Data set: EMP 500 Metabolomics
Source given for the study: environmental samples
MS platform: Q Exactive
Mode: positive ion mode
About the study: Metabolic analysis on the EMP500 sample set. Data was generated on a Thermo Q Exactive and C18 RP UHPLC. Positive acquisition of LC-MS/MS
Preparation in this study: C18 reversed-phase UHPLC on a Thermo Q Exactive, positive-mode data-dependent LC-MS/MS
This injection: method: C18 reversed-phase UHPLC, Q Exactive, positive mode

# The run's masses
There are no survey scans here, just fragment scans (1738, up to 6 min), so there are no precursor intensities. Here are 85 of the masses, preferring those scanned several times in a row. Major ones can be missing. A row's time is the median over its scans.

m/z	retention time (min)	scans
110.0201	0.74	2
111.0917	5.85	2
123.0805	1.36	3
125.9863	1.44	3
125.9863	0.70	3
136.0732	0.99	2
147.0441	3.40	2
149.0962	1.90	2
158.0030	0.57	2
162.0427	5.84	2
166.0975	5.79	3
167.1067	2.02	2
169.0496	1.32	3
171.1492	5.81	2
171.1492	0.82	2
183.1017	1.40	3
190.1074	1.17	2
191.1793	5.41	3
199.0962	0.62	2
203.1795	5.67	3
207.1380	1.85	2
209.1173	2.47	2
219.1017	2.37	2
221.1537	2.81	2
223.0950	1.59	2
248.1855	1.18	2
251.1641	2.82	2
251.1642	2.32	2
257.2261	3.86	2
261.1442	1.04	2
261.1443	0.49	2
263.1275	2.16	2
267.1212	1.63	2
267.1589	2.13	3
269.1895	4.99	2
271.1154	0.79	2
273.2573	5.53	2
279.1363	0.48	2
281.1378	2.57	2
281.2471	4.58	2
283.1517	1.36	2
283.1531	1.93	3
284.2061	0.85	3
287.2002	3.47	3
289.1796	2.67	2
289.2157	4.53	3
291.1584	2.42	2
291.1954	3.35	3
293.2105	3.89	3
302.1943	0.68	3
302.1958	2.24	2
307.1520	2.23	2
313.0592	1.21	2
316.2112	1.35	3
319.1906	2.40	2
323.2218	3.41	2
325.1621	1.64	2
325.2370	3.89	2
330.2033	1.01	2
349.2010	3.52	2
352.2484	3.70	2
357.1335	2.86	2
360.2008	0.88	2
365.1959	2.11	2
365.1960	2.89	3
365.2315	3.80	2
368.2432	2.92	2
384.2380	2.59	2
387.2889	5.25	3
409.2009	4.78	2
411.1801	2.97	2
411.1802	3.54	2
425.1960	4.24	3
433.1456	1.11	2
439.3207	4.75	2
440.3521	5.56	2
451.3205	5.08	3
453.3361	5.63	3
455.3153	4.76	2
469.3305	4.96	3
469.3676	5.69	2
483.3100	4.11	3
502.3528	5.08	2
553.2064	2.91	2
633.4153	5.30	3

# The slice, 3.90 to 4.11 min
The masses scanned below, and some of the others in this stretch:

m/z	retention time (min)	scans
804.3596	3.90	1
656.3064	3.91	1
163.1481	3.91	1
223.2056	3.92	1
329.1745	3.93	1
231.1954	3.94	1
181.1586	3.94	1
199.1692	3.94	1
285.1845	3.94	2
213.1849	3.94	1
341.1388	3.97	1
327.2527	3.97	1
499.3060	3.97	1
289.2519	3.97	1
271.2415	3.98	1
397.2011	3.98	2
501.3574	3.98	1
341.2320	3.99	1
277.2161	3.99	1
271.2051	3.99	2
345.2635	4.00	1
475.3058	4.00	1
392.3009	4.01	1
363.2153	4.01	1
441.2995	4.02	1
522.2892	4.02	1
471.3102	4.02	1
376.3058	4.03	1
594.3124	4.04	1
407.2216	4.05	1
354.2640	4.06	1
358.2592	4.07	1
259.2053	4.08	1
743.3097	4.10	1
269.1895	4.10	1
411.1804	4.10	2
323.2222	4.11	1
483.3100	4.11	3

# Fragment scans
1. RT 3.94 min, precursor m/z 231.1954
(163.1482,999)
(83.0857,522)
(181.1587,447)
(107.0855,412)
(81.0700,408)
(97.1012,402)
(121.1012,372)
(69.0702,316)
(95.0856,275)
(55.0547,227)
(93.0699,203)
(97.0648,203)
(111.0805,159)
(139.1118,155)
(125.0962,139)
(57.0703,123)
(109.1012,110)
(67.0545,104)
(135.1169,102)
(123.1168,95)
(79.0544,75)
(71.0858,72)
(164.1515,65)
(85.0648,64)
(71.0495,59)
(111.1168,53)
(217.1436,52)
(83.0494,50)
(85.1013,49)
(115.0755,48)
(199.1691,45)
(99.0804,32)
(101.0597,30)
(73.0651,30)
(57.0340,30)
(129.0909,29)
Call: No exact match. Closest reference: 12-Hydroxy lauric acid, O=C(O)CCCCCCCCCCCO ([M+H]+ 217.1798), shifted by +14.0157 (+CH2). That gives C13H26O3 ([M+H]+). Suggests one more CH2 (methylated form or homolog).
Peak formulas, by exact mass: 199.1691: C12H23O2+ (CH4O lost) | 181.1587: C12H21O+ | 163.1482: C12H19+ | 129.0909: C7H13O2+ | 125.0962: C8H13O+ | 115.0755: C6H11O2+ | 111.1168: C8H15+ | 111.0805: C7H11O+ | 109.1012: C8H13+ | 107.0855: C8H11+ | 101.0597: C5H9O2+ | 99.0804: C6H11O+ | 97.1012: C7H13+ | 97.0648: C6H9O+ | 95.0856: C7H11+ | 93.0699: C7H9+ | 85.1013: C6H13+ | 85.0648: C5H9O+ | 83.0857: C6H11+ | 83.0494: C5H7O+ | 81.0700: C6H9+ | 79.0544: C6H7+ | 73.0651: C4H9O+ | 71.0858: C5H11+ | 71.0495: C4H7O+ | 69.0702: C5H9+ | 67.0545: C5H7+ | 57.0703: C4H9+ | 57.0340: C3H5O+ | 55.0547: C4H7+

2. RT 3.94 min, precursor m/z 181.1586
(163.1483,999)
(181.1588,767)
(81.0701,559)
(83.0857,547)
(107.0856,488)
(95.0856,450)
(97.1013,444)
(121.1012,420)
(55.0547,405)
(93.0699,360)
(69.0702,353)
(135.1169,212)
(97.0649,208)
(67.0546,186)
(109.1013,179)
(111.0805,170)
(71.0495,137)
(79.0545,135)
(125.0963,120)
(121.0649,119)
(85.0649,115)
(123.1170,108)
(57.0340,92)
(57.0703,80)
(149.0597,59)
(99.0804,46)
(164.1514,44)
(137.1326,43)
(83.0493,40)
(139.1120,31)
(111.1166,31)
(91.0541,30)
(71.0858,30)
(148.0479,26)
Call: The ion is C12H21O+.
Peak formulas, by exact mass: 181.1588: C12H21O+ precursor | 163.1483: C12H19+ (H2O lost) | 137.1326: C10H17+ (C2H4O lost) | 125.0963: C8H13O+ (C4H8 lost) | 111.0805: C7H11O+ (C5H10 lost) | 109.1013: C8H13+ (C4H8O lost) | 107.0856: C8H11+ (C4H10O lost) | 99.0804: C6H11O+ (C6H10 lost) | 97.1013: C7H13+ (C5H8O lost) | 97.0649: C6H9O+ (C6H12 lost) | 95.0856: C7H11+ (C5H10O lost) | 93.0699: C7H9+ (C5H12O lost) | 85.0649: C5H9O+ (C7H12 lost) | 83.0857: C6H11+ (C6H10O lost) | 83.0493: C5H7O+ (C7H14 lost) | 81.0701: C6H9+ | 79.0545: C6H7+ | 71.0495: C4H7O+ | 69.0702: C5H9+ | 67.0546: C5H7+ | 57.0703: C4H9+ | 57.0340: C3H5O+ | 55.0547: C4H7+

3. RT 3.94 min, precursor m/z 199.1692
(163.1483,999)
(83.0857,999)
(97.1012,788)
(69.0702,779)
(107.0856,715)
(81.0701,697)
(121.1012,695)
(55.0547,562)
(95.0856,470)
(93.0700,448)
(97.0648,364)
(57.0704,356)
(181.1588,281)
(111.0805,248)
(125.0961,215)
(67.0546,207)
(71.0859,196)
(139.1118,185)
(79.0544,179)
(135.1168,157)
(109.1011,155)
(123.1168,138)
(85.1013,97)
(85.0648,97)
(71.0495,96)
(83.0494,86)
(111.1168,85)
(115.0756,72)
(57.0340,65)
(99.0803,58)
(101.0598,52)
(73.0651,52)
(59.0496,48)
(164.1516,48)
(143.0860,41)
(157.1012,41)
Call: The ion is C12H23O2+.
Peak formulas, by exact mass: 181.1588: C12H21O+ (H2O lost) | 163.1483: C12H19+ (2 H2O lost) | 139.1118: C9H15O+ (C3H8O lost) | 125.0961: C8H13O+ (C4H10O lost) | 115.0756: C6H11O2+ (C6H12 lost) | 111.1168: C8H15+ (C4H8O2 lost) | 111.0805: C7H11O+ (C5H12O lost) | 109.1011: C8H13+ (C4H10O2 lost) | 107.0856: C8H11+ | 101.0598: C5H9O2+ (C7H14 lost) | 99.0803: C6H11O+ | 97.1012: C7H13+ | 97.0648: C6H9O+ | 95.0856: C7H11+ | 93.0700: C7H9+ | 85.1013: C6H13+ | 85.0648: C5H9O+ | 83.0857: C6H11+ | 83.0494: C5H7O+ | 81.0701: C6H9+ | 79.0544: C6H7+ | 73.0651: C4H9O+ | 71.0859: C5H11+ | 71.0495: C4H7O+ | 69.0702: C5H9+ | 67.0546: C5H7+ | 59.0496: C3H7O+ | 57.0704: C4H9+ | 57.0340: C3H5O+ | 55.0547: C4H7+

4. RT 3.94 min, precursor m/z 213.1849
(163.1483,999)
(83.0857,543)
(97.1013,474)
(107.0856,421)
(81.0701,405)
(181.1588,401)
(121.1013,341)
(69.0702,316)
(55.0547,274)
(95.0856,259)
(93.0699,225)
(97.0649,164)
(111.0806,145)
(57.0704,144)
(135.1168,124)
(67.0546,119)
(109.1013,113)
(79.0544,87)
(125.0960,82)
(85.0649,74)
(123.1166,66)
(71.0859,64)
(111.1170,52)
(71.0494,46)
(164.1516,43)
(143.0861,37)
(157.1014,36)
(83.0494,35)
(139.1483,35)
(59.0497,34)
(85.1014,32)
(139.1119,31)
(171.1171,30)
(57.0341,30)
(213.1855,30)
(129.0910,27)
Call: Appears at about the same time as scan 1, and together they fit one molecule, C13H26O3, as [M+H]+ there and [M+H-H2O]+ here. The ion is then C13H25O2+.
Peak formulas, by exact mass: 213.1855: C13H25O2+ precursor | 181.1588: C12H21O+ (CH4O lost) | 163.1483: C12H19+ | 139.1483: C10H19+ (C3H6O2 lost) | 139.1119: C9H15O+ (C4H10O lost) | 129.0910: C7H13O2+ (C6H12 lost) | 125.0960: C8H13O+ (C5H12O lost) | 111.1170: C8H15+ | 111.0806: C7H11O+ | 109.1013: C8H13+ | 107.0856: C8H11+ | 97.1013: C7H13+ | 97.0649: C6H9O+ | 95.0856: C7H11+ | 93.0699: C7H9+ | 85.1014: C6H13+ | 85.0649: C5H9O+ | 83.0857: C6H11+ | 83.0494: C5H7O+ | 81.0701: C6H9+ | 79.0544: C6H7+ | 71.0859: C5H11+ | 71.0494: C4H7O+ | 69.0702: C5H9+ | 67.0546: C5H7+ | 59.0497: C3H7O+ | 57.0704: C4H9+ | 57.0341: C3H5O+ | 55.0547: C4H7+

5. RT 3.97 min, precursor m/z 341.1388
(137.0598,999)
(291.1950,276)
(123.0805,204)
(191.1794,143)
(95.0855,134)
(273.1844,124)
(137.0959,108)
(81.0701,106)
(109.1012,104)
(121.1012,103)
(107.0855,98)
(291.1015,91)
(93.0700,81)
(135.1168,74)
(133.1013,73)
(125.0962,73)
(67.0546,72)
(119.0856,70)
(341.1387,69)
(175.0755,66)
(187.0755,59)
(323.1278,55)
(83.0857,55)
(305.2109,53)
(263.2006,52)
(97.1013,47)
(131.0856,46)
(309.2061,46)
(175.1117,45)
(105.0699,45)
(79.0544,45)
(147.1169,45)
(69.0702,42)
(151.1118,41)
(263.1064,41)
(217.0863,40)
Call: Tentative composition C20H21O5+.
Peak formulas, by exact mass: 341.1387: C20H21O5+ precursor | 323.1278: C20H19O4+ (H2O lost) | 291.1015: C19H15O3+ | 263.1064: C18H15O2+ (C2H6O3 lost) | 217.0863: C13H13O3+ | 187.0755: C12H11O2+ | 175.1117: C12H15O+ | 175.0755: C11H11O2+ | 151.1118: C10H15O+ | 137.0959: C9H13O+ | 137.0598: C8H9O2+ | 125.0962: C8H13O+ | 123.0805: C8H11O+ | 119.0856: C9H11+ | 109.1012: C8H13+ | 107.0855: C8H11+ | 105.0699: C8H9+ | 97.1013: C7H13+ | 95.0855: C7H11+ | 93.0700: C7H9+ | 83.0857: C6H11+ | 81.0701: C6H9+ | 79.0544: C6H7+ | 69.0702: C5H9+ | 67.0546: C5H7+

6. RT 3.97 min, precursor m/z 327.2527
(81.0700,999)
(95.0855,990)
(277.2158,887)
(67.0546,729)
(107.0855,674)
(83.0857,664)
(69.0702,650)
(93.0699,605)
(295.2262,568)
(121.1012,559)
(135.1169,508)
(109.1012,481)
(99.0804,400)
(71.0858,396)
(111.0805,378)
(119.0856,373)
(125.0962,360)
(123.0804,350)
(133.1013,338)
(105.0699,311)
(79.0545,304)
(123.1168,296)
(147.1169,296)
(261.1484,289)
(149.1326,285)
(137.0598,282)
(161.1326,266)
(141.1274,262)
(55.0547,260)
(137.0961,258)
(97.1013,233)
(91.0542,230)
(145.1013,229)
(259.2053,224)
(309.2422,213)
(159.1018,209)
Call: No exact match. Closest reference: FA 18:2;O ([M+H]+ 297.2424), shifted by +30.0106 (+CH2O). Formula C19H34O4, [M+H]+. The link is tentative.
Peak formulas, by exact mass: 309.2422: C19H33O3+ (H2O lost) | 161.1326: C12H17+ | 149.1326: C11H17+ | 141.1274: C9H17O+ | 137.0961: C9H13O+ | 125.0962: C8H13O+ | 123.0804: C8H11O+ | 119.0856: C9H11+ | 111.0805: C7H11O+ | 109.1012: C8H13+ | 107.0855: C8H11+ | 105.0699: C8H9+ | 99.0804: C6H11O+ | 97.1013: C7H13+ | 95.0855: C7H11+ | 93.0699: C7H9+ | 91.0542: C7H7+ | 83.0857: C6H11+ | 81.0700: C6H9+ | 79.0545: C6H7+ | 71.0858: C5H11+ | 69.0702: C5H9+ | 67.0546: C5H7+ | 55.0547: C4H7+

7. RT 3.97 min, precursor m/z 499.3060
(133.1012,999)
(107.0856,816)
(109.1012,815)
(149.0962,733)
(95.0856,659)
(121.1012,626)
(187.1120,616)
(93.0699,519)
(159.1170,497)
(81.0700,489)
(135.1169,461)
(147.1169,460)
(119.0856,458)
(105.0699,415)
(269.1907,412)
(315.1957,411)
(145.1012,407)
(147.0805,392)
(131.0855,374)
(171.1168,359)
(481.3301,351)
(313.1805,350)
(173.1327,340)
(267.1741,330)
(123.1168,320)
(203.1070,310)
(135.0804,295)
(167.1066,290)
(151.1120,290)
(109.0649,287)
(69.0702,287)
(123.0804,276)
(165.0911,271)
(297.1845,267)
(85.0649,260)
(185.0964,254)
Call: The ion is C30H43O6+.
Peak formulas, by exact mass: 315.1957: C20H27O3+ | 313.1805: C20H25O3+ | 297.1845: C20H25O2+ | 269.1907: C19H25O+ | 267.1741: C19H23O+ | 203.1070: C13H15O2+ | 187.1120: C13H15O+ | 185.0964: C13H13O+ | 171.1168: C13H15+ | 167.1066: C10H15O2+ | 165.0911: C10H13O2+ | 151.1120: C10H15O+ | 149.0962: C10H13O+ | 147.0805: C10H11O+ | 135.0804: C9H11O+ | 123.0804: C8H11O+ | 119.0856: C9H11+ | 109.1012: C8H13+ | 109.0649: C7H9O+ | 107.0856: C8H11+ | 105.0699: C8H9+ | 95.0856: C7H11+ | 93.0699: C7H9+ | 85.0649: C5H9O+ | 81.0700: C6H9+ | 69.0702: C5H9+

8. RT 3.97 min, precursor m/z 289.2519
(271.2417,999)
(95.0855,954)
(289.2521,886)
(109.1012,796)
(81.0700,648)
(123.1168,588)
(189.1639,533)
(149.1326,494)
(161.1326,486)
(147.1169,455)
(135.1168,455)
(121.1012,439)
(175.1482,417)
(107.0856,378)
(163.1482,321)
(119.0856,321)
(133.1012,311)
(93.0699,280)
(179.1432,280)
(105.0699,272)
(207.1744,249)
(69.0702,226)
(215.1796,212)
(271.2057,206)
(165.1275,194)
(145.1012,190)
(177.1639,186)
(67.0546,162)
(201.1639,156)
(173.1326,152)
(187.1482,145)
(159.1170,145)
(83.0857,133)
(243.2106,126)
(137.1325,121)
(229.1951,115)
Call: Tentative composition C20H33O+.
Peak formulas, by exact mass: 289.2521: C20H33O+ precursor | 271.2417: C20H31+ (H2O lost) | 243.2106: C18H27+ (C2H6O lost) | 229.1951: C17H25+ (C3H8O lost) | 215.1796: C16H23+ (C4H10O lost) | 207.1744: C14H23O+ (C6H10 lost) | 201.1639: C15H21+ (C5H12O lost) | 189.1639: C14H21+ | 187.1482: C14H19+ | 179.1432: C12H19O+ | 177.1639: C13H21+ | 175.1482: C13H19+ | 165.1275: C11H17O+ | 163.1482: C12H19+ | 161.1326: C12H17+ | 149.1326: C11H17+ | 137.1325: C10H17+ | 119.0856: C9H11+ | 109.1012: C8H13+ | 107.0856: C8H11+ | 105.0699: C8H9+ | 95.0855: C7H11+ | 93.0699: C7H9+ | 83.0857: C6H11+ | 81.0700: C6H9+ | 69.0702: C5H9+ | 67.0546: C5H7+

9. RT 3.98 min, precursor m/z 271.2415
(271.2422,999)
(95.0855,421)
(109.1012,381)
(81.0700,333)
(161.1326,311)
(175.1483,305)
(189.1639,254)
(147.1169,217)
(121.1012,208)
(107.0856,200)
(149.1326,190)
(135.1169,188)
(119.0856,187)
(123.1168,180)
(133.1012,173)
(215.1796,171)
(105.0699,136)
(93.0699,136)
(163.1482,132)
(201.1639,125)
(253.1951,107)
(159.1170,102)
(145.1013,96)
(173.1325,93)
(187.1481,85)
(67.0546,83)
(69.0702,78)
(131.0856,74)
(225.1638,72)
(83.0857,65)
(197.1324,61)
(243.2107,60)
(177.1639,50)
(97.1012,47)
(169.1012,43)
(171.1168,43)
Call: The ion is C20H31+.
Peak formulas, by exact mass: 271.2422: C20H31+ precursor | 243.2107: C18H27+ (C2H4 lost) | 215.1796: C16H23+ (C4H8 lost) | 201.1639: C15H21+ (C5H10 lost) | 189.1639: C14H21+ (C6H10 lost) | 187.1481: C14H19+ (C6H12 lost) | 177.1639: C13H21+ (C7H10 lost) | 175.1483: C13H19+ (C7H12 lost) | 171.1168: C13H15+ | 163.1482: C12H19+ | 161.1326: C12H17+ | 149.1326: C11H17+ | 119.0856: C9H11+ | 109.1012: C8H13+ | 107.0856: C8H11+ | 105.0699: C8H9+ | 97.1012: C7H13+ | 95.0855: C7H11+ | 93.0699: C7H9+ | 83.0857: C6H11+ | 81.0700: C6H9+ | 69.0702: C5H9+ | 67.0546: C5H7+

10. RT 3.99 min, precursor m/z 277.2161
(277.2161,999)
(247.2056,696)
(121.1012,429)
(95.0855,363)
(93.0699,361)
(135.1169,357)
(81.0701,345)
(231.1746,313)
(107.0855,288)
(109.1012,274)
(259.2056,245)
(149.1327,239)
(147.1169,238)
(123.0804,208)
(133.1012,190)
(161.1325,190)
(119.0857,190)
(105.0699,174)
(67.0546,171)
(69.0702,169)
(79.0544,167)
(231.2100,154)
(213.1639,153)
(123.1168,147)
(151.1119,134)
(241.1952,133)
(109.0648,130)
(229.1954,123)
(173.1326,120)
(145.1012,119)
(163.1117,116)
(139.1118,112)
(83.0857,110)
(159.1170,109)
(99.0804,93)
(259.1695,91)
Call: The ion is C18H29O2+.
Peak formulas, by exact mass: 277.2161: C18H29O2+ precursor | 259.2056: C18H27O+ (H2O lost) | 247.2056: C17H27O+ (CH2O lost) | 241.1952: C18H25+ (2 H2O lost) | 231.2100: C17H27+ (CH2O2 lost) | 231.1746: C16H23O+ (C2H6O lost) | 229.1954: C17H25+ (CH4O2 lost) | 213.1639: C16H21+ | 163.1117: C11H15O+ | 161.1325: C12H17+ | 151.1119: C10H15O+ | 149.1327: C11H17+ | 139.1118: C9H15O+ | 123.0804: C8H11O+ | 119.0857: C9H11+ | 109.1012: C8H13+ | 109.0648: C7H9O+ | 107.0855: C8H11+ | 105.0699: C8H9+ | 99.0804: C6H11O+ | 95.0855: C7H11+ | 93.0699: C7H9+ | 83.0857: C6H11+ | 81.0701: C6H9+ | 79.0544: C6H7+ | 69.0702: C5H9+ | 67.0546: C5H7+

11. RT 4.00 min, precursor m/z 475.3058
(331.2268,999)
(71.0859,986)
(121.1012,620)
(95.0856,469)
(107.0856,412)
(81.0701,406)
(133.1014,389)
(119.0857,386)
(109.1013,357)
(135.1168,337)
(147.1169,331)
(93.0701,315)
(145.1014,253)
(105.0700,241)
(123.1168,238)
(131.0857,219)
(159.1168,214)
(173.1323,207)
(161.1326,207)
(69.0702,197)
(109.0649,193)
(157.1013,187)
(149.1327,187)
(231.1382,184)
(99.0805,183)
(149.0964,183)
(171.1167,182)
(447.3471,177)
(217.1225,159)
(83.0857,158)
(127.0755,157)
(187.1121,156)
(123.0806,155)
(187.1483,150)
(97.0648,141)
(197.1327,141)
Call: Tentative composition C28H43O6+.
Ranked candidates for C28H42O6 [M+H]+: Ambruticin, CCC1OC(C(C)=CC(C)C=CC2C(C)C2C=CC2OC(CC(=O)O)CC(O)C2O)CC=C1C: 33% | not listed: 67%
Peak formulas, by exact mass: 331.2268: C21H31O3+ | 231.1382: C15H19O2+ | 217.1225: C14H17O2+ | 197.1327: C15H17+ | 187.1483: C14H19+ | 187.1121: C13H15O+ | 171.1167: C13H15+ | 161.1326: C12H17+ | 157.1013: C12H13+ | 149.1327: C11H17+ | 149.0964: C10H13O+ | 127.0755: C7H11O2+ | 123.0806: C8H11O+ | 119.0857: C9H11+ | 109.1013: C8H13+ | 109.0649: C7H9O+ | 107.0856: C8H11+ | 105.0700: C8H9+ | 99.0805: C6H11O+ | 97.0648: C6H9O+ | 95.0856: C7H11+ | 93.0701: C7H9+ | 83.0857: C6H11+ | 81.0701: C6H9+ | 71.0859: C5H11+ | 69.0702: C5H9+

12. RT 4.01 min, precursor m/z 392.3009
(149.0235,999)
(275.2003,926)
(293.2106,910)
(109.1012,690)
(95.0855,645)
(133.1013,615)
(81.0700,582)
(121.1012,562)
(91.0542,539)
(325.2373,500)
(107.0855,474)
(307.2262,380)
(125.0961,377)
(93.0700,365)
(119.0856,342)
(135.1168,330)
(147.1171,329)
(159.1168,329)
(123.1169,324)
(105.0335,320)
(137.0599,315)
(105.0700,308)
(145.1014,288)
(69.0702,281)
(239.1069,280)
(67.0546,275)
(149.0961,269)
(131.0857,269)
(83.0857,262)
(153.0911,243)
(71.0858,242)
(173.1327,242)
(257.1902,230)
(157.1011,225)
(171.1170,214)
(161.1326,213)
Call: Tentative composition C20H42NO6+.
Ranked candidates for C20H38O6 [M+NH4]+: COC(CCCCCCCC(=O)O)C(CCCCCCCC(=O)O)OC (in silico): 10% | Dimethyl (+/-)-phloionate, COC(=O)CCCCCCCC(O)C(O)CCCCCCCC(=O)OC: 3% | not listed: 87%
Peak formulas, by exact mass: 325.2373: C19H33O4+ | 307.2262: C19H31O3+ | 293.2106: C18H29O3+ | 275.2003: C18H27O2+ | 171.1170: C13H15+ | 161.1326: C12H17+ | 157.1011: C12H13+ | 153.0911: C9H13O2+ | 149.0961: C10H13O+ | 137.0599: C8H9O2+ | 125.0961: C8H13O+ | 119.0856: C9H11+ | 109.1012: C8H13+ | 107.0855: C8H11+ | 105.0700: C8H9+ | 105.0335: C7H5O+ | 95.0855: C7H11+ | 93.0700: C7H9+ | 91.0542: C7H7+ | 83.0857: C6H11+ | 81.0700: C6H9+ | 71.0858: C5H11+ | 69.0702: C5H9+ | 67.0546: C5H7+

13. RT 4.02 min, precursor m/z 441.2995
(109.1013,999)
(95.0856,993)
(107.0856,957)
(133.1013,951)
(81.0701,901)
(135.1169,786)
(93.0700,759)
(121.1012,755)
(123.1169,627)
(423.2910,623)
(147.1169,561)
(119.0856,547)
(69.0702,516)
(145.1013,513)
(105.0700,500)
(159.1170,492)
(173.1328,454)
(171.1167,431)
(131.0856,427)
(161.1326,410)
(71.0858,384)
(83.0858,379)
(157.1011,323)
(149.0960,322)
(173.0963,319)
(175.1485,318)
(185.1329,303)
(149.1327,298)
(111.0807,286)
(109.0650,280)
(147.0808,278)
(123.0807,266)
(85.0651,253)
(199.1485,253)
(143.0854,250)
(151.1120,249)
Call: The ion is C28H41O4+.
Peak formulas, by exact mass: 423.2910: C28H39O3+ (H2O lost) | 199.1485: C15H19+ | 185.1329: C14H17+ | 175.1485: C13H19+ | 173.0963: C12H13O+ | 171.1167: C13H15+ | 161.1326: C12H17+ | 157.1011: C12H13+ | 151.1120: C10H15O+ | 149.1327: C11H17+ | 149.0960: C10H13O+ | 147.0808: C10H11O+ | 143.0854: C11H11+ | 123.0807: C8H11O+ | 119.0856: C9H11+ | 111.0807: C7H11O+ | 109.1013: C8H13+ | 109.0650: C7H9O+ | 107.0856: C8H11+ | 105.0700: C8H9+ | 95.0856: C7H11+ | 93.0700: C7H9+ | 85.0651: C5H9O+ | 83.0858: C6H11+ | 81.0701: C6H9+ | 71.0858: C5H11+ | 69.0702: C5H9+

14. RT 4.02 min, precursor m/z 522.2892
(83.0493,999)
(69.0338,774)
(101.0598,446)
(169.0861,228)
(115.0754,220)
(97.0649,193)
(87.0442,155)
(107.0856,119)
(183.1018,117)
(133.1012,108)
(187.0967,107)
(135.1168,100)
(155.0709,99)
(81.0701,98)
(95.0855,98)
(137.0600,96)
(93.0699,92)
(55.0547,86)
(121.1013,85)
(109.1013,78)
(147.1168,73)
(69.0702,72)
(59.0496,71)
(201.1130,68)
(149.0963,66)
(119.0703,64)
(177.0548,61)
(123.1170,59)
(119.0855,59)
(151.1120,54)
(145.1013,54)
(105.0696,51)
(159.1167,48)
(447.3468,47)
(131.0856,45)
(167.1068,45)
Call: Likely formula C24H40O11 ([M+NH4]+, ion C24H44NO11+).
Peak formulas, by exact mass: 201.1130: C10H17O4+ | 187.0967: C9H15O4+ | 183.1018: C10H15O3+ | 177.0548: C10H9O3+ | 169.0861: C9H13O3+ | 167.1068: C10H15O2+ | 155.0709: C8H11O3+ | 151.1120: C10H15O+ | 149.0963: C10H13O+ | 137.0600: C8H9O2+ | 119.0855: C9H11+ | 119.0703: C5H11O3+ | 115.0754: C6H11O2+ | 109.1013: C8H13+ | 107.0856: C8H11+ | 105.0696: C8H9+ | 101.0598: C5H9O2+ | 97.0649: C6H9O+ | 95.0855: C7H11+ | 93.0699: C7H9+ | 87.0442: C4H7O2+ | 83.0493: C5H7O+ | 81.0701: C6H9+ | 69.0702: C5H9+ | 69.0338: C4H5O+ | 59.0496: C3H7O+ | 55.0547: C4H7+

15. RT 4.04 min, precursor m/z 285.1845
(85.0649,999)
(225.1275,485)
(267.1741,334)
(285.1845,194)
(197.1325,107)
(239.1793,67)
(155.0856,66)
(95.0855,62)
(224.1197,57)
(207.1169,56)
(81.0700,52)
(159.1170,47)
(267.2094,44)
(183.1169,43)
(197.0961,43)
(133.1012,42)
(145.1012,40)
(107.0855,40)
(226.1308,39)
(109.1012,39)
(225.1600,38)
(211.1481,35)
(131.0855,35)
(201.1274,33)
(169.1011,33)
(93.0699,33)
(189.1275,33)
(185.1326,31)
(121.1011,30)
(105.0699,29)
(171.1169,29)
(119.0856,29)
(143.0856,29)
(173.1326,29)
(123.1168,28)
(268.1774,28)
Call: The ion is C19H25O2+.
Peak formulas, by exact mass: 285.1845: C19H25O2+ precursor | 267.1741: C19H23O+ (H2O lost) | 239.1793: C18H23+ (CH2O2 lost) | 225.1275: C16H17O+ (C3H8O lost) | 207.1169: C16H15+ | 197.1325: C15H17+ (C4H8O2 lost) | 197.0961: C14H13O+ (C5H12O lost) | 183.1169: C14H15+ | 155.0856: C12H11+ | 107.0855: C8H11+ | 95.0855: C7H11+ | 85.0649: C5H9O+ | 81.0700: C6H9+

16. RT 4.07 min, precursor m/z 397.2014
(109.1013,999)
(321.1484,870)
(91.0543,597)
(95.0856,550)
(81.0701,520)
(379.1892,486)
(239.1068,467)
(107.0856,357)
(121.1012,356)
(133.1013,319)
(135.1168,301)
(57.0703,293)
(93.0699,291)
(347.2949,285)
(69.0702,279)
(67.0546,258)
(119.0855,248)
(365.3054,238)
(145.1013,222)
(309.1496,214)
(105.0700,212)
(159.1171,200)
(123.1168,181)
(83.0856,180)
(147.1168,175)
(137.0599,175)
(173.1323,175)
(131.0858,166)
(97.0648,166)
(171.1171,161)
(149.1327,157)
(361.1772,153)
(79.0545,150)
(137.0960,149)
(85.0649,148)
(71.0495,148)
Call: The ion is C24H29O5+.
Peak formulas, by exact mass: 379.1892: C24H27O4+ (H2O lost) | 321.1484: C21H21O3+ (C3H8O2 lost) | 309.1496: C20H21O3+ (C4H8O2 lost) | 239.1068: C16H15O2+ | 171.1171: C13H15+ | 149.1327: C11H17+ | 137.0960: C9H13O+ | 137.0599: C8H9O2+ | 119.0855: C9H11+ | 109.1013: C8H13+ | 107.0856: C8H11+ | 105.0700: C8H9+ | 97.0648: C6H9O+ | 95.0856: C7H11+ | 93.0699: C7H9+ | 91.0543: C7H7+ | 85.0649: C5H9O+ | 83.0856: C6H11+ | 81.0701: C6H9+ | 79.0545: C6H7+ | 71.0495: C4H7O+ | 69.0702: C5H9+ | 67.0546: C5H7+ | 57.0703: C4H9+

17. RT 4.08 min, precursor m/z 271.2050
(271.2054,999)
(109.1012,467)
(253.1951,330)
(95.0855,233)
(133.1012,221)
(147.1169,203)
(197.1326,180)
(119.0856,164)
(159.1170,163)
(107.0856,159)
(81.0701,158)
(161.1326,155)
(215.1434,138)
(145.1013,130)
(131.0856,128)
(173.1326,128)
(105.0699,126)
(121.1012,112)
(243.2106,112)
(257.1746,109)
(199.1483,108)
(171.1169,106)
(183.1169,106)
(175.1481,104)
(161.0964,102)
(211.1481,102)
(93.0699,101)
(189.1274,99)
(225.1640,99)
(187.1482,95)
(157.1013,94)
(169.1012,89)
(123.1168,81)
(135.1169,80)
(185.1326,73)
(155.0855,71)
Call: The ion is C19H27O+.
Peak formulas, by exact mass: 271.2054: C19H27O+ precursor | 253.1951: C19H25+ (H2O lost) | 243.2106: C18H27+ (CO lost) | 225.1640: C17H21+ (C2H6O lost) | 215.1434: C15H19O+ (C4H8 lost) | 211.1481: C16H19+ (C3H8O lost) | 199.1483: C15H19+ (C4H8O lost) | 197.1326: C15H17+ (C4H10O lost) | 189.1274: C13H17O+ (C6H10 lost) | 187.1482: C14H19+ (C5H8O lost) | 185.1326: C14H17+ (C5H10O lost) | 183.1169: C14H15+ (C5H12O lost) | 175.1481: C13H19+ (C6H8O lost) | 171.1169: C13H15+ | 169.1012: C13H13+ | 161.1326: C12H17+ | 161.0964: C11H13O+ | 157.1013: C12H13+ | 155.0855: C12H11+ | 119.0856: C9H11+ | 109.1012: C8H13+ | 107.0856: C8H11+ | 105.0699: C8H9+ | 95.0855: C7H11+ | 93.0699: C7H9+ | 81.0701: C6H9+

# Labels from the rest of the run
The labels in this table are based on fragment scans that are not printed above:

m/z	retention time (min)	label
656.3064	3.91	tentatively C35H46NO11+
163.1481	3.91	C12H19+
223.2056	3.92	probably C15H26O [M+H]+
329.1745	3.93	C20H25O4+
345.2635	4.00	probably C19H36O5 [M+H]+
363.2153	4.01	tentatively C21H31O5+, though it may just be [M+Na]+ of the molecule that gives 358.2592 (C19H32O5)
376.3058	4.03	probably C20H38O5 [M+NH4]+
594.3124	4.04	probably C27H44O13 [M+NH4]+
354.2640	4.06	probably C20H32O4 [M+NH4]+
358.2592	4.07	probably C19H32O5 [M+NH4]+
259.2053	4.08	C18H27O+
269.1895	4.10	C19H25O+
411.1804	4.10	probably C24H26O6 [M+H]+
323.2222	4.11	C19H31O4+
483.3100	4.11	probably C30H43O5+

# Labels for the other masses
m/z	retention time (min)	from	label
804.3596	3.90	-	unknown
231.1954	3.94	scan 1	probably C13H26O3 [M+H]+
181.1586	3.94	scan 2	C12H21O+
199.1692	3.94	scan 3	C12H23O2+
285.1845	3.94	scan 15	C19H25O2+
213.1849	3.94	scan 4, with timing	probably [M+H-H2O]+ of the molecule that gives 231.1954 (C13H26O3)
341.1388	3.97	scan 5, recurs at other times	tentatively C20H21O5+ (perhaps background, or a peak's tail)
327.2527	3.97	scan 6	probably C19H34O4 [M+H]+
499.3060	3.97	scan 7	C30H43O6+
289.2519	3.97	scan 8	tentatively C20H33O+
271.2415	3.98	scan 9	C20H31+
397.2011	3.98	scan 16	C24H29O5+
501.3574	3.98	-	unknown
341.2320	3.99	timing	probably [M+H]+ of the molecule that gives 358.2592 (C19H32O5)
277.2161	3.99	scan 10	C18H29O2+
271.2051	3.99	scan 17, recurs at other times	C19H27O+ (perhaps background, or a peak's tail)
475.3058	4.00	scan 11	tentatively C28H43O6+
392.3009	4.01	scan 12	tentatively C20H42NO6+
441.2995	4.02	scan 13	C28H41O4+
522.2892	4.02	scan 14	probably C24H40O11 [M+NH4]+
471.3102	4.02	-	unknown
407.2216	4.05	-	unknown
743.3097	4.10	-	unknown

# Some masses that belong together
- At 3.94 min, 2 masses probably come from one molecule, C13H26O3: 231.1954 [M+H]+ and 213.1849 [M+H-H2O]+.
- At 4.07 min, 2 masses probably come from one molecule, C19H32O5: 358.2592 [M+NH4]+ and 341.2320 [M+H]+.